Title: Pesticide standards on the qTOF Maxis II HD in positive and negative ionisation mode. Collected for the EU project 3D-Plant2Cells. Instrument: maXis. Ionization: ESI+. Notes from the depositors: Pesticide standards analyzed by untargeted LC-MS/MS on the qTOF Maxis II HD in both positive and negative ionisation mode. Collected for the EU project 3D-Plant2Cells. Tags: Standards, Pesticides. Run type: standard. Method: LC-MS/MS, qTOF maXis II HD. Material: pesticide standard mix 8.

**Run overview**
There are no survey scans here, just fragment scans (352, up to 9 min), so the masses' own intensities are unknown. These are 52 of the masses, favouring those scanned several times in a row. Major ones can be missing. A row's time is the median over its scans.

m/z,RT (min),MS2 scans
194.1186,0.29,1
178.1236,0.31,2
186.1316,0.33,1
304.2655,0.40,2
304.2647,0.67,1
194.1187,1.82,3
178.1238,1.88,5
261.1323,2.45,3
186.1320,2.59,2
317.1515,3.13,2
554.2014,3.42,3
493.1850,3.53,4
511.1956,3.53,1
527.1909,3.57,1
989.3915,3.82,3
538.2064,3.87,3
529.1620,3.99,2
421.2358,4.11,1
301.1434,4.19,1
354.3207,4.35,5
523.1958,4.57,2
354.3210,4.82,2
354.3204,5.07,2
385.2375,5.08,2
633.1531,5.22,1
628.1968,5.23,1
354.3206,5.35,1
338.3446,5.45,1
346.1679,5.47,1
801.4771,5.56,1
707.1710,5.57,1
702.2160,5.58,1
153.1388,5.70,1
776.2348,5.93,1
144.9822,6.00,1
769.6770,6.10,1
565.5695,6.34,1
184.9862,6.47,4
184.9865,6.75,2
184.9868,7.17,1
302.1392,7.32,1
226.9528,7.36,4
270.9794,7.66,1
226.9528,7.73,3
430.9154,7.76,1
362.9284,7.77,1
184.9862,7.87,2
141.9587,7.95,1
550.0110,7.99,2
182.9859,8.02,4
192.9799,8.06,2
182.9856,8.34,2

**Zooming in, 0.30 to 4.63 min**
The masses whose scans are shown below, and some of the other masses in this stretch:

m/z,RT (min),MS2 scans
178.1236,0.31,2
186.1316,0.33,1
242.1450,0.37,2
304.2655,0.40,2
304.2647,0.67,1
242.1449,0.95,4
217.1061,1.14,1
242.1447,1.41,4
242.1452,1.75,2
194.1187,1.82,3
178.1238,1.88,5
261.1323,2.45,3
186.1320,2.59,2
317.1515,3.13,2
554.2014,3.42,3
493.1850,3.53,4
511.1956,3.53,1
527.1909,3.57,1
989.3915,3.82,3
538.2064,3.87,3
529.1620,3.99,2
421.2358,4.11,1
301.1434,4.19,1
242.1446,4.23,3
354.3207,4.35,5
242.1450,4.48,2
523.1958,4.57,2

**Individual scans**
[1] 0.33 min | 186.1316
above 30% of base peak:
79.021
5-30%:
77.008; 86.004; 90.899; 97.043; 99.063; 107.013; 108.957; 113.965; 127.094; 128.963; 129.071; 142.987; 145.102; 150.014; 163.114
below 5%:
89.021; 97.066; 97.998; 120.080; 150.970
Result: No confident formula. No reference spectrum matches.

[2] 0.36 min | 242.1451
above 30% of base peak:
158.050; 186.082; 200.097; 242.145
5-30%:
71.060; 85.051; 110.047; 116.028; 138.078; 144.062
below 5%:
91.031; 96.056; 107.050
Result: Losses from the precursor: C3H6 to 200.097, C4H8 to 186.082. Tentatively Terbutryn, CCNc1nc(NC(C)(C)C)nc(SC)n1 (C10H19N5S, [M+H]+). Confidence 0.68.
Candidates for C10H19N5S [M+H]+, with the chance of each: Terbutryn, CCNc1nc(NC(C)(C)C)nc(SC)n1, p=68%; Prometryn, CSc1nc(NC(C)C)nc(NC(C)C)n1, p=19%; something else, p=13%

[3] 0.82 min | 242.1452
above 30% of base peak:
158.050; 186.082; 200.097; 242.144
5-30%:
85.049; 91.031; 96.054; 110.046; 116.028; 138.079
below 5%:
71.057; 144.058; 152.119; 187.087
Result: Losses from the precursor: C3H6 to 200.097, C4H8 to 186.082. Tentatively Terbutryn, CCNc1nc(NC(C)(C)C)nc(SC)n1 (C10H19N5S, [M+H]+). Confidence 0.68.
Candidates for C10H19N5S [M+H]+, with the chance of each: Terbutryn, CCNc1nc(NC(C)(C)C)nc(SC)n1, p=68%; Prometryn, CSc1nc(NC(C)C)nc(NC(C)C)n1, p=19%; something else, p=13%

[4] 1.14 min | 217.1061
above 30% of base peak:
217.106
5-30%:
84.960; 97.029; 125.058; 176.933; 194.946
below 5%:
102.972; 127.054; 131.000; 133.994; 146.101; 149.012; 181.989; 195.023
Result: Small ions: 127.054 C10H7+, 97.029 C5H5O2+. No confident formula. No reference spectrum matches.

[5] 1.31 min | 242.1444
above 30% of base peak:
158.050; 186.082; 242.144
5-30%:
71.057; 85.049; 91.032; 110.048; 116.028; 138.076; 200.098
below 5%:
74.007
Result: Losses from the precursor: C4H8 to 186.082. Tentatively Terbutryn, CCNc1nc(NC(C)(C)C)nc(SC)n1 (C10H19N5S, [M+H]+). Confidence 0.68.
Candidates for C10H19N5S [M+H]+, with the chance of each: Terbutryn, CCNc1nc(NC(C)(C)C)nc(SC)n1, p=68%; Prometryn, CSc1nc(NC(C)C)nc(NC(C)C)n1, p=19%; something else, p=13%

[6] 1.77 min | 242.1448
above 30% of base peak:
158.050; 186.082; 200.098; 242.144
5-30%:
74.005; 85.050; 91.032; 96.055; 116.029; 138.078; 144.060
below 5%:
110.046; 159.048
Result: Losses from the precursor: C3H6 to 200.098, C4H8 to 186.082. Tentatively Terbutryn, CCNc1nc(NC(C)(C)C)nc(SC)n1 (C10H19N5S, [M+H]+). Confidence 0.68. Class: Triazines.
Candidates for C10H19N5S [M+H]+, with the chance of each: Terbutryn, CCNc1nc(NC(C)(C)C)nc(SC)n1, p=68%; Prometryn, CSc1nc(NC(C)C)nc(NC(C)C)n1, p=19%; something else, p=13%

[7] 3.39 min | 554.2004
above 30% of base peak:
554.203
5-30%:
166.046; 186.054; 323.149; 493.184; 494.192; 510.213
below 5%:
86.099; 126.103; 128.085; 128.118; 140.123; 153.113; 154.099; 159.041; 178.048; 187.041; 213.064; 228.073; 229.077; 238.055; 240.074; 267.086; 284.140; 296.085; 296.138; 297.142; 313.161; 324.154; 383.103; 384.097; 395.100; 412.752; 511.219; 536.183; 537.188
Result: Small ions: 153.113 C7H13N4+, 128.118 C6H14N3+. No confident formula. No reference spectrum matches.

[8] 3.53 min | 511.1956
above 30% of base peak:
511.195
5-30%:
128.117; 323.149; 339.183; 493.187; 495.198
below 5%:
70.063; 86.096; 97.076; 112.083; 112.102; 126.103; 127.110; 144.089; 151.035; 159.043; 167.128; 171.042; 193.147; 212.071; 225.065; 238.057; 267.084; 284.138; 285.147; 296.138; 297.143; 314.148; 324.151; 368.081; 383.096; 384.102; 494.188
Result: Small ions: 97.076 C5H9N2+, 86.096 C5H12N+. Ranked ion formulas (unconfirmed): C24H27N6O7+, score 0.10. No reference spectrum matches.

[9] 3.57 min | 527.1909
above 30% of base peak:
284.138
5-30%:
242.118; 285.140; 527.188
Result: Ranked ion formulas (unconfirmed): C23H31N2O12+, score 0.17. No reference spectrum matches.

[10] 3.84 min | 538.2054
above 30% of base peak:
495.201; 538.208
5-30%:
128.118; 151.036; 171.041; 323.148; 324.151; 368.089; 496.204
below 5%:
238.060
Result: Small ions: 128.118 C6H14N3+. Ranked ion formulas (unconfirmed): C24H32N3O11+, score 0.17. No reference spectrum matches.

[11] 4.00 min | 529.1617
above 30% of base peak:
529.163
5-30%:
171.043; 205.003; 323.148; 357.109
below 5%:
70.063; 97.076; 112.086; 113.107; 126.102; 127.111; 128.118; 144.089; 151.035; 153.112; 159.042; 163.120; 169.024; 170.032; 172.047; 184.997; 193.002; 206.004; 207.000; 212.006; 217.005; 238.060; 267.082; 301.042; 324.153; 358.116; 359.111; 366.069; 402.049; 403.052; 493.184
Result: Small ions: 169.024 C6H5N2O4+, 128.118 C6H14N3+, 113.107 C6H13N2+, 97.076 C5H9N2+. No confident formula. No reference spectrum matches.

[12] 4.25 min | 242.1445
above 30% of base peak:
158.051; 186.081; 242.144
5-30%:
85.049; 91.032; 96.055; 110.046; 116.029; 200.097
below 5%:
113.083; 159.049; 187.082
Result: Losses from the precursor: C3H6 to 200.097, C4H8 to 186.081. Tentatively Terbutryn, CCNc1nc(NC(C)(C)C)nc(SC)n1 (C10H19N5S, [M+H]+). Confidence 0.69.
Candidates for C10H19N5S [M+H]+, with the chance of each: Terbutryn, CCNc1nc(NC(C)(C)C)nc(SC)n1, p=69%; Prometryn, CSc1nc(NC(C)C)nc(NC(C)C)n1, p=19%; something else, p=12%

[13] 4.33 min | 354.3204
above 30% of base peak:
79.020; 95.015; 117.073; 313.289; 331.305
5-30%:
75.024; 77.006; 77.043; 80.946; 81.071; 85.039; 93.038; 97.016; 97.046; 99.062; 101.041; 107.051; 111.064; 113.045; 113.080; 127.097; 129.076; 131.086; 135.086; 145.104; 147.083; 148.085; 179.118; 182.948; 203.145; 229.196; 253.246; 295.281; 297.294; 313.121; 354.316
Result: Small ions: 131.086 C10H11+, 85.039 C3H5N2O+, 81.071 C6H9+. No confident formula. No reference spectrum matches.

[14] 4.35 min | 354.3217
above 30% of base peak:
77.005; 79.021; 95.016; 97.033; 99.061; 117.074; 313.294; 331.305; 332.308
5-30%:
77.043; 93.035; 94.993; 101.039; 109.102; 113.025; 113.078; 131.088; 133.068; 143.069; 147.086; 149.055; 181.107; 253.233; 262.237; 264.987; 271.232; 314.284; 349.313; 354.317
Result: Small ions: 109.102 C8H13+, 101.039 C8H5+. No confident formula. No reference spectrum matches.

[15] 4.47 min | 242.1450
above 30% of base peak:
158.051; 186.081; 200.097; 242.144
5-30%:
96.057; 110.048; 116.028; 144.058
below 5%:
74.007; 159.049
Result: Losses from the precursor: C3H6 to 200.097, C4H8 to 186.081. Tentatively Terbutryn, CCNc1nc(NC(C)(C)C)nc(SC)n1 (C10H19N5S, [M+H]+). Confidence 0.69.
Candidates for C10H19N5S [M+H]+, with the chance of each: Terbutryn, CCNc1nc(NC(C)(C)C)nc(SC)n1, p=69%; Prometryn, CSc1nc(NC(C)C)nc(NC(C)C)n1, p=19%; something else, p=12%

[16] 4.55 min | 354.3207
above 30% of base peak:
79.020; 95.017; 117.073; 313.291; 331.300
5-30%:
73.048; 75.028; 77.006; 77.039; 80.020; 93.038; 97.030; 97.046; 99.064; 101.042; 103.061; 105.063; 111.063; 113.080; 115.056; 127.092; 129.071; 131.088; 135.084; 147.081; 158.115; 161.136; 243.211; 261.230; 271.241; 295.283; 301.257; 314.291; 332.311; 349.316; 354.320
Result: Small ions: 129.071 C10H9+, 77.039 C6H5+. No confident formula. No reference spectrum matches.

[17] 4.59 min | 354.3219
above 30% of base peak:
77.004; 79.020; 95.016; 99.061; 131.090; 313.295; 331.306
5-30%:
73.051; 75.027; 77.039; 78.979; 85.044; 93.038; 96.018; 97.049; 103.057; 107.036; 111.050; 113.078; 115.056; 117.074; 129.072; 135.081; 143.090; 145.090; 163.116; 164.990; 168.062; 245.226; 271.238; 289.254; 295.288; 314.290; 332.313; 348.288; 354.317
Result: Small ions: 115.056 C9H7+, 77.039 C6H5+. No confident formula. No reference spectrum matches.

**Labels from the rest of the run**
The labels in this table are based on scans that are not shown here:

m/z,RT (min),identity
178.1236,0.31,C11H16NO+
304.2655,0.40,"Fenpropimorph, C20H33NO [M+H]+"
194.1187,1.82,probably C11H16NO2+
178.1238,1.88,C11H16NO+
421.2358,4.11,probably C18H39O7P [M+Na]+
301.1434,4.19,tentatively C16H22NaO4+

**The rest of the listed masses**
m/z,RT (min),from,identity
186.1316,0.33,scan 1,unlabelled
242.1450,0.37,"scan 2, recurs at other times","tentatively Terbutryn, C10H19N5S [M+H]+ (perhaps background, or a peak's tail)"
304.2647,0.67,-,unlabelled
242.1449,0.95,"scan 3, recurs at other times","tentatively Terbutryn, C10H19N5S [M+H]+ (perhaps background, or a peak's tail)"
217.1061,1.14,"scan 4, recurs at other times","unlabelled (perhaps background, or a peak's tail)"
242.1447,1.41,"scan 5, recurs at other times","tentatively Terbutryn, C10H19N5S [M+H]+ (perhaps background, or a peak's tail)"
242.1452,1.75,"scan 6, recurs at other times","tentatively Terbutryn, C10H19N5S [M+H]+ (perhaps background, or a peak's tail)"
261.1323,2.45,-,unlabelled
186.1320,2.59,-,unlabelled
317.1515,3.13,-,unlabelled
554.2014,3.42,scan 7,unlabelled
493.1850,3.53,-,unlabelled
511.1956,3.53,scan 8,unlabelled
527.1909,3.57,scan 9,unlabelled
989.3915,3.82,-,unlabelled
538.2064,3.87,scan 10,unlabelled
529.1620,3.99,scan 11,unlabelled
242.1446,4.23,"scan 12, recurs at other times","tentatively Terbutryn, C10H19N5S [M+H]+ (perhaps background, or a peak's tail)"
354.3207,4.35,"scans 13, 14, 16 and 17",unlabelled
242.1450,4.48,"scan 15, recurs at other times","tentatively Terbutryn, C10H19N5S [M+H]+ (perhaps background, or a peak's tail)"
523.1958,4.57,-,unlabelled